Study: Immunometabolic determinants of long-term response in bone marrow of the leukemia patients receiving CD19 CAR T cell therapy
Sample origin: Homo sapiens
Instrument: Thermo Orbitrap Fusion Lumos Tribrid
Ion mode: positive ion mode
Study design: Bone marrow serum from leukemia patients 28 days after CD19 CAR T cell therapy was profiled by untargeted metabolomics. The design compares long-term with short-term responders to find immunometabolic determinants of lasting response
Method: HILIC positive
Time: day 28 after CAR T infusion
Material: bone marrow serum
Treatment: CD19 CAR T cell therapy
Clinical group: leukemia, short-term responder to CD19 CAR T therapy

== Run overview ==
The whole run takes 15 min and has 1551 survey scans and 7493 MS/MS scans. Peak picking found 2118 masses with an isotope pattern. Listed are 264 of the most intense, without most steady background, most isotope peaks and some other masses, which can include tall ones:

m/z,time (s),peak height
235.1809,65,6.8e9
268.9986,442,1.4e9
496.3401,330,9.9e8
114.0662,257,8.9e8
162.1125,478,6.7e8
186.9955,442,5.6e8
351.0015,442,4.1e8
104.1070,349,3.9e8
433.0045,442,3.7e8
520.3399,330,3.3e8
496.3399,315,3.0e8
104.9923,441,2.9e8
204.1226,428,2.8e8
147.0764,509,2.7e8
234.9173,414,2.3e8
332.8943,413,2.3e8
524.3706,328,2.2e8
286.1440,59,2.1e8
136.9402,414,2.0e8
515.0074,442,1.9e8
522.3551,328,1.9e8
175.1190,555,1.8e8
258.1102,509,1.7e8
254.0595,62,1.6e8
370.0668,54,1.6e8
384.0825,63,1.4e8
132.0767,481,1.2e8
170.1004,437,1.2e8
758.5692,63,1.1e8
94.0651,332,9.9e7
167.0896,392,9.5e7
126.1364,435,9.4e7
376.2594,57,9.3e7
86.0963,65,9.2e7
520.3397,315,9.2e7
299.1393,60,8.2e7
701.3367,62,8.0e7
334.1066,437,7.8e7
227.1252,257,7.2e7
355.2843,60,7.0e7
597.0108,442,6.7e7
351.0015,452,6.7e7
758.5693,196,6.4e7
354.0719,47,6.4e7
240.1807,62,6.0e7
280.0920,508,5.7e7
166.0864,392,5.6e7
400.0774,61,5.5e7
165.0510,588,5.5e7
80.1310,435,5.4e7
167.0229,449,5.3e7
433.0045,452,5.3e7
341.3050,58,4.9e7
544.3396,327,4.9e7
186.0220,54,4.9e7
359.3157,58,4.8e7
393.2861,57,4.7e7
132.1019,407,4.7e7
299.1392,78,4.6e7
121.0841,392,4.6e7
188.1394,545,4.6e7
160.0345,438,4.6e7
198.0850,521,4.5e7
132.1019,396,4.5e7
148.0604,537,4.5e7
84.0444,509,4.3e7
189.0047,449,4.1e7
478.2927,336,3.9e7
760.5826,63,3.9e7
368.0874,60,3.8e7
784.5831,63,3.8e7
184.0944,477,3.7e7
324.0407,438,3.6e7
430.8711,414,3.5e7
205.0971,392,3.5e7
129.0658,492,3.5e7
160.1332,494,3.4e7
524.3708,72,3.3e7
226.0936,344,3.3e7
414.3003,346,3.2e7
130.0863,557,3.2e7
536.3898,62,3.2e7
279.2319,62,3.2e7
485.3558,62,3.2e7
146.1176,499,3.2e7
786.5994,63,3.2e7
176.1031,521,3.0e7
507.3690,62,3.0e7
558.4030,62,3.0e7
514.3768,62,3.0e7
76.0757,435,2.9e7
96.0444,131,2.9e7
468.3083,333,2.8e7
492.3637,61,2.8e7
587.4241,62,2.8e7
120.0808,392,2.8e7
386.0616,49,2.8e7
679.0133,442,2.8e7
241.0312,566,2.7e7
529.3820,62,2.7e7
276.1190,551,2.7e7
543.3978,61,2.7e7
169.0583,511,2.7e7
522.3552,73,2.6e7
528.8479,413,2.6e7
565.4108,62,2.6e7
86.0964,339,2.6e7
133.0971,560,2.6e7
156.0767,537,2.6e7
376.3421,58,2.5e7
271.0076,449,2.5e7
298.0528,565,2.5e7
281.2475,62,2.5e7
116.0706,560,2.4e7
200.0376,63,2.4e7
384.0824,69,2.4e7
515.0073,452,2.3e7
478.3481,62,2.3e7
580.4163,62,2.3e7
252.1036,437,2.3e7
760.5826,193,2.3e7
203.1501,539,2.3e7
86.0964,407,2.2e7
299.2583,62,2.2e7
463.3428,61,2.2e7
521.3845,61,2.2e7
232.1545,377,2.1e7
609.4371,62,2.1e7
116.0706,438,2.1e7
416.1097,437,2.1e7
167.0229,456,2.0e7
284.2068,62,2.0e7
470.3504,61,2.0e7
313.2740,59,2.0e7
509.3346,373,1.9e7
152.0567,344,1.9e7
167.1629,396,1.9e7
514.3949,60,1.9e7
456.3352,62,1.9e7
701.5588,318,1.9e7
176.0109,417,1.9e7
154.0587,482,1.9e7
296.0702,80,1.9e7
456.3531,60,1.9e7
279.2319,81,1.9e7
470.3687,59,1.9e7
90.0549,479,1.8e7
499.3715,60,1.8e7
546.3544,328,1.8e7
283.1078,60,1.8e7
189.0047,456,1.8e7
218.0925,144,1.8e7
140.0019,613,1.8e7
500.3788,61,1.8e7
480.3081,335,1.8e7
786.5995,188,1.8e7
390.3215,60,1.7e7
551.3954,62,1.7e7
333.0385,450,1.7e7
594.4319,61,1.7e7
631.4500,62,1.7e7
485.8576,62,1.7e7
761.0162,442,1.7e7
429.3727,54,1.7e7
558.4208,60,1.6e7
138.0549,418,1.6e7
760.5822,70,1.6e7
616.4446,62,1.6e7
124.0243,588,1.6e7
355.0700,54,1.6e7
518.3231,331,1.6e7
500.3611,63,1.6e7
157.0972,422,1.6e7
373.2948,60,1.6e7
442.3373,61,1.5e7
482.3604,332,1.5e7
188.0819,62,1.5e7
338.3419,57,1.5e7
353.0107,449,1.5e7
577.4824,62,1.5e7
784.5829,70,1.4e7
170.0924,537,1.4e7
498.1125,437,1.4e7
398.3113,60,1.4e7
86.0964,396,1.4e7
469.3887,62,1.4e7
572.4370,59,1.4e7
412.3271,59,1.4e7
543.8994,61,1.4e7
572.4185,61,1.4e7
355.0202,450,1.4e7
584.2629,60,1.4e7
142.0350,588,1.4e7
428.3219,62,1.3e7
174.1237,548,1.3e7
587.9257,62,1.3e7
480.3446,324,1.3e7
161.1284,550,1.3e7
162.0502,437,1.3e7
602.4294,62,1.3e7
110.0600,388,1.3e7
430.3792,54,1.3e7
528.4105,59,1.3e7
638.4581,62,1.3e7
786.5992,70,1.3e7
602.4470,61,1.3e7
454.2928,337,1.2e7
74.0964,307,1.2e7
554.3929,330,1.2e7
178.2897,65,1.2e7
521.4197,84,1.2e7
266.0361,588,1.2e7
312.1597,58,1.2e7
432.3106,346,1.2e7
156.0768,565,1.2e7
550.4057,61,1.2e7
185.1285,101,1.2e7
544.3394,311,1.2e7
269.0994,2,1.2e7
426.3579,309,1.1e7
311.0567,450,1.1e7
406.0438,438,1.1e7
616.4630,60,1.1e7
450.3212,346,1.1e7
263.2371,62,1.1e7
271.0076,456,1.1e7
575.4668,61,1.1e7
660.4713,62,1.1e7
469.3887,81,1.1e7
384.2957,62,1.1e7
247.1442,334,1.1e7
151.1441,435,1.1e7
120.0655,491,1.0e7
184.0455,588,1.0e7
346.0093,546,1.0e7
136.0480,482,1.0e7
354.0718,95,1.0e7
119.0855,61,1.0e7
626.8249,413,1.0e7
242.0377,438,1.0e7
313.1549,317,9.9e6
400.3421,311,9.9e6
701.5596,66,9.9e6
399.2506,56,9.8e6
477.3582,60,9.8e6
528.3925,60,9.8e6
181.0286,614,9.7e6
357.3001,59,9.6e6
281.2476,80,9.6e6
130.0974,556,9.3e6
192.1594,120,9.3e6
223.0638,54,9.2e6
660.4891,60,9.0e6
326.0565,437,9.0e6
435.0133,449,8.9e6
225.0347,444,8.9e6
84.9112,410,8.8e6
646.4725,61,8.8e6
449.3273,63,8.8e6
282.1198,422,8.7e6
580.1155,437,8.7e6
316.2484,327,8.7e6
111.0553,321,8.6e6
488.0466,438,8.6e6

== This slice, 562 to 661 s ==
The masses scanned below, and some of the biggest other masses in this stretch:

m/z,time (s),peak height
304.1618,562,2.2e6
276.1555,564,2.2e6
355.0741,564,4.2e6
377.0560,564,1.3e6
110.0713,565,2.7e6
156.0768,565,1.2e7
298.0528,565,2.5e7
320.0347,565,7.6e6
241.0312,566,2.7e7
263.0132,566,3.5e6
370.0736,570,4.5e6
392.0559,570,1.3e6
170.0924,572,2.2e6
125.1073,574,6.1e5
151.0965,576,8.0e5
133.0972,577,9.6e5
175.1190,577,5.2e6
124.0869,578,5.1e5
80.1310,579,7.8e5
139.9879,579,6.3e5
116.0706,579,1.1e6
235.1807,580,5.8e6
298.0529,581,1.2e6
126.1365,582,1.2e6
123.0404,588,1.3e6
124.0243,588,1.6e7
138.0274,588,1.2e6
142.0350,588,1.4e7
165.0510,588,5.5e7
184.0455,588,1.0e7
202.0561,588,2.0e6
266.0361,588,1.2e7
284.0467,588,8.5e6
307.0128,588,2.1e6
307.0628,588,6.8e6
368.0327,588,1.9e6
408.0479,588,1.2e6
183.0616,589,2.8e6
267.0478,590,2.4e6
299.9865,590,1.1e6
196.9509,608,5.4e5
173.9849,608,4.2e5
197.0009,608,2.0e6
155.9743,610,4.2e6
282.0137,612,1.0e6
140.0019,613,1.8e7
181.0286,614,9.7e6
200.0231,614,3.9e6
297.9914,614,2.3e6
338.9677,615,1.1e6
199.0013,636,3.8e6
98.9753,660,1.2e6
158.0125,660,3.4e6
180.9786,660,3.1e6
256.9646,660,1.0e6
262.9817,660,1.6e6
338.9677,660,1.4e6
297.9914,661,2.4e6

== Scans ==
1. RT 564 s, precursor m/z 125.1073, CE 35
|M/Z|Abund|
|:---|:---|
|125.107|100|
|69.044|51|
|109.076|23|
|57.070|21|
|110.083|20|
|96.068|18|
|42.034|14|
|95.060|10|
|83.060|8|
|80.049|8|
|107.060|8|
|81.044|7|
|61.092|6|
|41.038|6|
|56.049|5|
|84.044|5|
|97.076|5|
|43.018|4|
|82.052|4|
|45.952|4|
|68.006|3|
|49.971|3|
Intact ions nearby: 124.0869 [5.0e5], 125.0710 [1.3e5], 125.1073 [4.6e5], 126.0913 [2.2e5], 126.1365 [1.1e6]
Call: Ion formula C7H13N2+; adduct and structure open. Estimated probability 1.00. Class: Azoles.
Peaks:
  125.107 = C7H13N2+ (precursor)
  109.076 = C6H9N2+ (loss of CH4)
  97.076 = C5H9N2+ (loss of C2H4)
  95.060 = C5H7N2+ (loss of C2H6)
  83.060 = C4H7N2+ (loss of C3H6)
  81.044 = C4H5N2+ (loss of C3H8)
  80.049 = C5H6N+ (loss of C2H7N)
  69.044 = C3H5N2+ (loss of C4H8)
  57.070 = C4H9+ (loss of C3H4N2)
  56.049 = C3H6N+ (loss of C4H7N)
  42.034 = C2H4N+ (loss of C5H9N)
  41.038 = C3H5+ (loss of C4H8N2)

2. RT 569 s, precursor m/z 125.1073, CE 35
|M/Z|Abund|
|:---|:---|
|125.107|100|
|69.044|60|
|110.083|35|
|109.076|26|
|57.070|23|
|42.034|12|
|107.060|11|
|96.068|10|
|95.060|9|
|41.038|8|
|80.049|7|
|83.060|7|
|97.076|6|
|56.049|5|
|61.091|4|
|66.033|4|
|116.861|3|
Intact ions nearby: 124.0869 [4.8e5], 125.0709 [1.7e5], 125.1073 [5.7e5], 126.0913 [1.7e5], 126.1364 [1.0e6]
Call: Ion formula C7H13N2+; adduct and structure open. Estimated probability 1.00.
Peaks:
  125.107 = C7H13N2+ (precursor)
  109.076 = C6H9N2+ (loss of CH4)
  97.076 = C5H9N2+ (loss of C2H4)
  95.060 = C5H7N2+ (loss of C2H6)
  83.060 = C4H7N2+ (loss of C3H6)
  80.049 = C5H6N+ (loss of C2H7N)
  69.044 = C3H5N2+ (loss of C4H8)
  66.033 = C4H4N+ (loss of C3H9N)
  57.070 = C4H9+ (loss of C3H4N2)
  56.049 = C3H6N+ (loss of C4H7N)
  42.034 = C2H4N+ (loss of C5H9N)
  41.038 = C3H5+ (loss of C4H8N2)

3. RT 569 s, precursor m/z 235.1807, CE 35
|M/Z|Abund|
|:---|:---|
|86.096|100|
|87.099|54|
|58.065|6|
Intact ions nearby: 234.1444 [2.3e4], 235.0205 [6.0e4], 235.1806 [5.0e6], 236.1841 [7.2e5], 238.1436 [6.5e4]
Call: Likely formula C14H22N2O ([M+H]+, ion C14H23N2O+). Estimated probability 0.99. Class: Benzene and substituted derivatives.
Peaks:
  86.096 = C5H12N+
  58.065 = C3H8N+

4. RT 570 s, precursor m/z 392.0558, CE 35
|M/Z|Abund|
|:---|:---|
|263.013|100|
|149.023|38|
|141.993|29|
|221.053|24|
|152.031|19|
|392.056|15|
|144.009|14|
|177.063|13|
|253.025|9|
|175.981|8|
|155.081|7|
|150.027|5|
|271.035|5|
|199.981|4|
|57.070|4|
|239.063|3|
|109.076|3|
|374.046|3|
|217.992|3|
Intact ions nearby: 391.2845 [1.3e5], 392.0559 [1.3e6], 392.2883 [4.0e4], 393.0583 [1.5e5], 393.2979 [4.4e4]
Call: [M+Na]+ of C11H19N3O7S2; best candidate, uncertain: NC(CCC(=O)NC(CSSCC(N)C(=O)O)C(=O)O)C(=O)O. Estimated probability 0.62. Class: Carboxylic acids and derivatives.
Structure candidates for C11H19N3O7S2 [M+Na]+, most likely first:
  NC(CCC(=O)NC(CSSCC(N)C(=O)O)C(=O)O)C(=O)O, p=62%
  not listed, p=38%
Peaks:
  392.056 = C11H19N3NaO7S2+ (precursor)
  271.035 = C8H12N2NaO5S+
  263.013 = C6H12N2NaO4S2+
  253.025 = C8H10N2NaO4S+
  177.063 = C7H10N2NaO2+
  175.981 = C3H7NNaO2S2+
  155.081 = C7H11N2O2+
  149.023 = C8H5O3+
  144.009 = C3H7NNaO2S+
  141.993 = C3H5NNaO2S+
  57.070 = C4H9+

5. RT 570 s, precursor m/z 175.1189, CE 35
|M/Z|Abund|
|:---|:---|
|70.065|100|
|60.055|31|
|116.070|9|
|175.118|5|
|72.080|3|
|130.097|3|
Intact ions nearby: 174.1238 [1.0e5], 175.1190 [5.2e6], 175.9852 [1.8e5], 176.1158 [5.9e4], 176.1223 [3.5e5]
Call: Level 2: Arginine | C6H14N4O2 | [M+H]+ | N=C(N)NCCCC(N)C(=O)O Regioisomers cannot be ruled out by MS2. Compound class: Organic acids and derivatives > Carboxylic acids and derivatives.
Peaks:
  175.118 = C6H15N4O2+ (precursor)
  130.097 = C5H12N3O+ (loss of CH3NO)
  116.070 = C5H10NO2+ from *CCCC(N)C(=O)O
  72.080 = C4H10N+
  70.065 = C4H8N+

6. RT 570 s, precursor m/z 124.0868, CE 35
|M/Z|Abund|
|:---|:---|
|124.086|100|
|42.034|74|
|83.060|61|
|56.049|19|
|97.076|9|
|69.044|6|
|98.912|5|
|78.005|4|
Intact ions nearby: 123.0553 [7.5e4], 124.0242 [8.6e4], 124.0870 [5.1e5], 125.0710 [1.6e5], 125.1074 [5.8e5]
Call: Ion formula C6H10N3+; adduct and structure open. Possibly formed in the source. Estimated probability 1.00.
Peaks:
  124.086 = C6H10N3+ (precursor)
  97.076 = C5H9N2+ (loss of HCN)
  83.060 = C4H7N2+ (loss of C2H3N)
  69.044 = C3H5N2+ (loss of C3H5N)
  56.049 = C3H6N+ (loss of C3H4N2)
  42.034 = C2H4N+ (loss of C4H6N2)

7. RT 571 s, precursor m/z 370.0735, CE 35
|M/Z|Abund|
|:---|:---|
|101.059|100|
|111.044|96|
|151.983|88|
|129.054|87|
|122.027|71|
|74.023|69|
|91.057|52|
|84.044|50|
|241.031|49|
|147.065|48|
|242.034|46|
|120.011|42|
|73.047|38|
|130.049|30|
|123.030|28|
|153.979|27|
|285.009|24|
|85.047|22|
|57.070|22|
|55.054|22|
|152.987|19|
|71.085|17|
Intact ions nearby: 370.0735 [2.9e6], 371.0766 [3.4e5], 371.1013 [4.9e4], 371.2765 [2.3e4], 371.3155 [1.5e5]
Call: Comes out with scan 4, and the two masses fit one molecule, C11H19N3O7S2, as [M+Na]+ there and [M+H]+ here. So this ion is probably C11H20N3O7S2+.
Structure candidates for C11H19N3O7S2 [M+H]+, most likely first:
  NC(CCC(=O)NC(CSSCC(N)C(=O)O)C(=O)O)C(=O)O, p=50%
  not listed, p=50%
Peaks:
  285.009 = C8H13O7S2+ (loss of C3H7N3)
  242.034 = C9H10N2O4S+•
  241.031 = C6H13N2O4S2+
  153.979 = C2H4NO5S+
  147.065 = C6H11O4+
  130.049 = C5H8NO3+
  129.054 = C6H9O3+
  122.027 = C3H8NO2S+
  120.011 = C3H6NO2S+
  111.044 = C6H7O2+
  101.059 = C5H9O2+
  91.057 = C4H11S+
  84.044 = C4H6NO+
  74.023 = C2H4NO2+
  71.085 = C5H11+
  57.070 = C4H9+
  55.054 = C4H7+

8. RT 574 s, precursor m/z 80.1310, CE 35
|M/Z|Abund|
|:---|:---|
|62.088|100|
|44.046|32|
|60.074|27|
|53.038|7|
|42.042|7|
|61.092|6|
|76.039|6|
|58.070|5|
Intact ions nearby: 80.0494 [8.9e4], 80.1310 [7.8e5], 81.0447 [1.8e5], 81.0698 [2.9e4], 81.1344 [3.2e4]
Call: Not annotated.

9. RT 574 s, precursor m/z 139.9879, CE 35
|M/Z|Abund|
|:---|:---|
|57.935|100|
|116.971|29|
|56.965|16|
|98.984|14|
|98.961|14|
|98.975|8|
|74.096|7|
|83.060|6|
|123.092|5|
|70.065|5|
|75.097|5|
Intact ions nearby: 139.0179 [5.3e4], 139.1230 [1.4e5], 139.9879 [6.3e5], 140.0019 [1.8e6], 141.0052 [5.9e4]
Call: Likely inorganic or metal-containing ion. Estimated probability 0.80. The spectrum may be mixed.

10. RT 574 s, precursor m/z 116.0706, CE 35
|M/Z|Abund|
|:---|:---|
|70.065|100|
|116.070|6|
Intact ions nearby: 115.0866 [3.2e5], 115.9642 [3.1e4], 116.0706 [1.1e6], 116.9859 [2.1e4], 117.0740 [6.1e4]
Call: Likely formula C5H9NO2 ([M+H]+, ion C5H10NO2+). Estimated probability 0.72. Class: Carboxylic acids and derivatives. A better scan would help confirm this.
Structure candidates for C5H9NO2 [M+H]+, most likely first:
  Proline, O=C(O)C1CCCN1, p=29%
  not listed, p=71%
Peaks:
  116.070 = C5H10NO2+ (precursor)
  70.065 = C4H8N+ (loss of CH2O2)

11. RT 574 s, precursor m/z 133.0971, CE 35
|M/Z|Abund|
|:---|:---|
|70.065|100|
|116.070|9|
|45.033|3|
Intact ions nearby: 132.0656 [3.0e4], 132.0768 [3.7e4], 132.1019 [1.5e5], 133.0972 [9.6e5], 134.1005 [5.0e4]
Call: [M+H]+ of C5H12N2O2, probably Ornithine, NCCCC(N)C(=O)O. Estimated probability 0.83. Class: Carboxylic acids and derivatives.
Structure candidates for C5H12N2O2 [M+H]+, most likely first:
  Ornithine, NCCCC(N)C(=O)O, p=83%
  not listed, p=17%
Peaks:
  116.070 = C5H10NO2+ (loss of NH3)
  70.065 = C4H8N+ (loss of CH5NO2)

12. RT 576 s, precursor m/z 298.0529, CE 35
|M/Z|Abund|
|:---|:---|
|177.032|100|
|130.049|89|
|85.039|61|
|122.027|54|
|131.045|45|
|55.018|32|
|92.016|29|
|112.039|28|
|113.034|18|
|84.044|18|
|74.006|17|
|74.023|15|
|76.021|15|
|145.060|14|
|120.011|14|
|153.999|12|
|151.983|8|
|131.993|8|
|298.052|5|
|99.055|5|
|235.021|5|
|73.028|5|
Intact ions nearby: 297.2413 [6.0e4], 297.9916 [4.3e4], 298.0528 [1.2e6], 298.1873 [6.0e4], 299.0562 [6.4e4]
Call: [M+H]+ of C8H15N3O5S2; probably Cystinylglycine, NC(CSSCC(N)C(=O)NCC(=O)O)C(=O)O or a near isomer. Estimated probability 0.83. Class: Carboxylic acids and derivatives.
Peaks:
  298.052 = C8H16N3O5S2+ (precursor)
  177.032 = C5H9N2O3S+
  153.999 = C3H8NO2S2+
  151.983 = C3H6NO2S2+
  145.060 = C5H9N2O3+
  131.993 = C4H6NS2+
  131.045 = C4H7N2O3+
  130.049 = C5H8NO3+
  122.027 = C3H8NO2S+
  120.011 = C3H6NO2S+
  113.034 = C4H5N2O2+
  112.039 = C5H6NO2+
  99.055 = C4H7N2O+
  92.016 = C2H6NOS+
  85.039 = C3H5N2O+
  84.044 = C4H6NO+
  76.021 = C2H6NS+
  74.023 = C2H4NO2+
  74.006 = C2H4NS+
  73.028 = C3H5O2+
  55.018 = C3H3O+

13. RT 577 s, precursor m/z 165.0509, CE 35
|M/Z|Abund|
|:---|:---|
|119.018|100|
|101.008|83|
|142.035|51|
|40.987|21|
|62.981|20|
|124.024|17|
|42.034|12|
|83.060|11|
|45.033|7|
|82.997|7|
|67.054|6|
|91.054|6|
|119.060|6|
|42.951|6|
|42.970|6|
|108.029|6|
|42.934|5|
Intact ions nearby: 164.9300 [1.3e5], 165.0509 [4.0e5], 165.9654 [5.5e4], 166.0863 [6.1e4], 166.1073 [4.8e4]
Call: Probably not a sample metabolite as such: magnesium adduct ion, MgC6H9N2O2+. Estimated probability 0.65.

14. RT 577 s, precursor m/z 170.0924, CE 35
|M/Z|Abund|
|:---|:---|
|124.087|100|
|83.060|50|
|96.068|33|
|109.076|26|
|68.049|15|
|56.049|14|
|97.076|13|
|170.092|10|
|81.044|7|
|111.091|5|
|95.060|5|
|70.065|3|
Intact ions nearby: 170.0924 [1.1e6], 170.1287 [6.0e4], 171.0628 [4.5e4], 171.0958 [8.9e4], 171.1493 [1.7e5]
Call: [M+H]+ of C7H11N3O2, probably 1-Methyl-L-histidine, Cn1cnc(CC(N)C(=O)O)c1. Estimated probability 0.88. Class: Carboxylic acids and derivatives.
Structure candidates for C7H11N3O2 [M+H]+, most likely first:
  1-Methyl-L-histidine, Cn1cnc(CC(N)C(=O)O)c1, p=88%
  not listed, p=12%
Peaks:
  170.092 = C7H12N3O2+ (precursor)
  124.087 = C6H10N3+ (loss of CH2O2)
  111.091 = C6H11N2+ (loss of CHNO2)
  109.076 = C6H9N2+ (loss of CH3NO2)
  97.076 = C5H9N2+ from *Cc1cn(C)cn1
  95.060 = C5H7N2+ from *Cc1cn(C)cn1
  83.060 = C4H7N2+ from *c1cn(C)cn1
  81.044 = C4H5N2+ from *c1cn(C)cn1
  68.049 = C4H6N+
  56.049 = C3H6N+

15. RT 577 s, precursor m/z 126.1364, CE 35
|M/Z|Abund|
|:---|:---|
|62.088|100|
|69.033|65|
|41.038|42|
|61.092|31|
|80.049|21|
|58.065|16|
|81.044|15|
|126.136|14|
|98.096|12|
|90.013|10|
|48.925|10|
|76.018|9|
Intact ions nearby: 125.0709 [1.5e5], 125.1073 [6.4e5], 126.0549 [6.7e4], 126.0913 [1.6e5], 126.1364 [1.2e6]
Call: No confident match or formula.

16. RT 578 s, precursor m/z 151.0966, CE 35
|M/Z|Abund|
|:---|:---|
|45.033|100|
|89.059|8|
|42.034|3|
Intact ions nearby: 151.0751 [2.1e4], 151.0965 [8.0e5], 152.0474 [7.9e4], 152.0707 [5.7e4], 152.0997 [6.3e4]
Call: [M+H]+ of C6H14O4, probably Triethylene glycol, OCCOCCOCCO. Estimated probability 0.77. Class: Organooxygen compounds.
Structure candidates for C6H14O4 [M+H]+, most likely first:
  Triethylene glycol, OCCOCCOCCO, p=77%
  not listed, p=23%
Peaks:
  89.059 = C4H9O2+ from *CCOCCO
  45.033 = C2H5O+

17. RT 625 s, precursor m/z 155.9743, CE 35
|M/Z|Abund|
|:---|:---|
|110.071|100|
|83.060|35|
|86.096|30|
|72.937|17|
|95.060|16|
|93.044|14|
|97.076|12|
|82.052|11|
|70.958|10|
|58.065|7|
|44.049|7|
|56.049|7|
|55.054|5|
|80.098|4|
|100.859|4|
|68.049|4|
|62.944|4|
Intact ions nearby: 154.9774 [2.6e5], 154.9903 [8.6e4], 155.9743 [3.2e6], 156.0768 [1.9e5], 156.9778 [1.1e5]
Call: Unassigned.

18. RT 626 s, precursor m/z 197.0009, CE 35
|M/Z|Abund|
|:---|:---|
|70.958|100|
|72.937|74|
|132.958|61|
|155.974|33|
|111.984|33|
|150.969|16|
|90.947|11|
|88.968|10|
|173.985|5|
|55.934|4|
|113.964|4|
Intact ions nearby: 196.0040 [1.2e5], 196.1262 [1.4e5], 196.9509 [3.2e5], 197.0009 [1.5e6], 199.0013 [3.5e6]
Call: Likely inorganic or metal-containing ion. Estimated probability 0.80.

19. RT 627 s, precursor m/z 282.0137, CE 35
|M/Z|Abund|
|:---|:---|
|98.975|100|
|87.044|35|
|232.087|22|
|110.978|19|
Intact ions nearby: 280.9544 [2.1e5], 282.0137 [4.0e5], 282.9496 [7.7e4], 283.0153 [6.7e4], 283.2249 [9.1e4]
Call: Likely inorganic or metal-containing ion. A better scan would help confirm this. Estimated probability 0.78.

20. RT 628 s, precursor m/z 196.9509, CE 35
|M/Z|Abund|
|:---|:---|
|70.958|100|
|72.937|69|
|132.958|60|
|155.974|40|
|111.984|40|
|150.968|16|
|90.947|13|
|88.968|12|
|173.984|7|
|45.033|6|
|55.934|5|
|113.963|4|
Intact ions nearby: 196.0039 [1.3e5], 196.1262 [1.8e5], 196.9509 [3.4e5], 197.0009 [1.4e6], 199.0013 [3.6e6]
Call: Likely inorganic or metal-containing ion. Estimated probability 0.80. The spectrum may be mixed.

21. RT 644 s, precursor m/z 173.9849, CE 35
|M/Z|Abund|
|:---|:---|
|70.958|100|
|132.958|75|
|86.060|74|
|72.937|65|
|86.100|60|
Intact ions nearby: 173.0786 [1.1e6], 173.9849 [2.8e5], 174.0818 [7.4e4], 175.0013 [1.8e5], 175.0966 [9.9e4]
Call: Likely inorganic or metal-containing ion. Estimated probability 0.65.

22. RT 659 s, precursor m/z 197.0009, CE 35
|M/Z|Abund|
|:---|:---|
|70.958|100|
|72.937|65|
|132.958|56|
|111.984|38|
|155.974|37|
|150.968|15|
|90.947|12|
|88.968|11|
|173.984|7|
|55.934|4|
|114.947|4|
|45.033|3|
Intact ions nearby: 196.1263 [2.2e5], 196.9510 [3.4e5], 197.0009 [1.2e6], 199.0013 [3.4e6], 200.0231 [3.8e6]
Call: Likely inorganic or metal-containing ion. Estimated probability 0.80.

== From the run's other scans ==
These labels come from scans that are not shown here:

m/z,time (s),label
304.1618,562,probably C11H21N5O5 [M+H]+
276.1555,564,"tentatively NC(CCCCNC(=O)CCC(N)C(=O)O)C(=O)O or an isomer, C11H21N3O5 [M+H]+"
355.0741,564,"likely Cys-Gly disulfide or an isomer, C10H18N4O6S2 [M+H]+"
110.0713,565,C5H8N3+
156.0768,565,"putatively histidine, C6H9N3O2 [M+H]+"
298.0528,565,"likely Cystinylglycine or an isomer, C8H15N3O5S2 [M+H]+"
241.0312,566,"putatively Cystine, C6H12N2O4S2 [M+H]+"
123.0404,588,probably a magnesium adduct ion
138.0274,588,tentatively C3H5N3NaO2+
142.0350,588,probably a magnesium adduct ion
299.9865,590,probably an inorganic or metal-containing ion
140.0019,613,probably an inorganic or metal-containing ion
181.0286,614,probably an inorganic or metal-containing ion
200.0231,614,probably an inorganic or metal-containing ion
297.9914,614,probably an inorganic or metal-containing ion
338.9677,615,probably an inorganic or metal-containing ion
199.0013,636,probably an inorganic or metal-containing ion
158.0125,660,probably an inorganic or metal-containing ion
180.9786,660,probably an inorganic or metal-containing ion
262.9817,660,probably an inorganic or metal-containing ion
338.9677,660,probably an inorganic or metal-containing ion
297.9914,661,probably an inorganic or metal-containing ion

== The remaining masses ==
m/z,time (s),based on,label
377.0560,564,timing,probably [M+Na]+ of the molecule that gives 355.0741 (likely Cys-Gly disulfide or an isomer)
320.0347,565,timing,probably [M+Na]+ of the molecule that gives 298.0528 (likely Cystinylglycine or an isomer)
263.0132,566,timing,probably [M+Na]+ of the molecule that gives 241.0312 (putatively Cystine)
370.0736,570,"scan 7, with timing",probably [M+H]+ of the molecule that gives 392.0559 (tentatively NC(CCC(=O)NC(CSSCC(N)C(=O)O)C(=O)O)C(=O)O)
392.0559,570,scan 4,"tentatively NC(CCC(=O)NC(CSSCC(N)C(=O)O)C(=O)O)C(=O)O, C11H19N3O7S2 [M+Na]+"
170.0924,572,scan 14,"likely 1-Methyl-L-histidine, C7H11N3O2 [M+H]+"
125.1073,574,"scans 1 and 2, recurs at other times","C7H13N2+ (perhaps background, or a peak's tail)"
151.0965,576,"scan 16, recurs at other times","likely Triethylene glycol, C6H14O4 [M+H]+, usually a lab contaminant (perhaps background, or a peak's tail)"
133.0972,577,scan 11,"likely Ornithine, C5H12N2O2 [M+H]+"
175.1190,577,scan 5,"putatively Arginine, C6H14N4O2 [M+H]+"
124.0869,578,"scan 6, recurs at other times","C6H10N3+ (perhaps background, or a peak's tail)"
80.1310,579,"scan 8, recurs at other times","unassigned (perhaps background, or a peak's tail)"
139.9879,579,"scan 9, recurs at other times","probably an inorganic or metal-containing ion (perhaps background, or a peak's tail)"
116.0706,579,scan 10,probably C5H9NO2 [M+H]+
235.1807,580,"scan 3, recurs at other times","probably C14H22N2O [M+H]+ (perhaps background, or a peak's tail)"
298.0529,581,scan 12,"likely Cystinylglycine or an isomer, C8H15N3O5S2 [M+H]+"
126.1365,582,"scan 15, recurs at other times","unassigned (perhaps background, or a peak's tail)"
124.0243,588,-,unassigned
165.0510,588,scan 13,probably a magnesium adduct ion
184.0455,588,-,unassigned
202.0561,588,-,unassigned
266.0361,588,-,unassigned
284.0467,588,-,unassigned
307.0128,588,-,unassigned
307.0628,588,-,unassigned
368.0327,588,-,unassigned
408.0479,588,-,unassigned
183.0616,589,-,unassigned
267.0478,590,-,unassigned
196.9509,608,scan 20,probably an inorganic or metal-containing ion
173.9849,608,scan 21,probably an inorganic or metal-containing ion
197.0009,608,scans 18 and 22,probably an inorganic or metal-containing ion
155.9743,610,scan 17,unassigned
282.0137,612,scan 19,probably an inorganic or metal-containing ion
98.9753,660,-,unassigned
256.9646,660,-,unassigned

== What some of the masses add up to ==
- At 564 s, 2 masses probably come from one molecule, likely Cys-Gly disulfide or an isomer (C10H18N4O6S2): 355.0741 [M+H]+ and 377.0560 [M+Na]+.
- At 565 s, 2 masses probably come from one molecule, likely Cystinylglycine or an isomer (C8H15N3O5S2): 298.0528 [M+H]+ and 320.0347 [M+Na]+.
- At 566 s, 2 masses probably come from one molecule, putatively Cystine (C6H12N2O4S2): 241.0312 [M+H]+ and 263.0132 [M+Na]+.
- At 570 s, 2 masses probably come from one molecule, tentatively NC(CCC(=O)NC(CSSCC(N)C(=O)O)C(=O)O)C(=O)O (C11H19N3O7S2): 392.0559 [M+Na]+ and 370.0736 [M+H]+.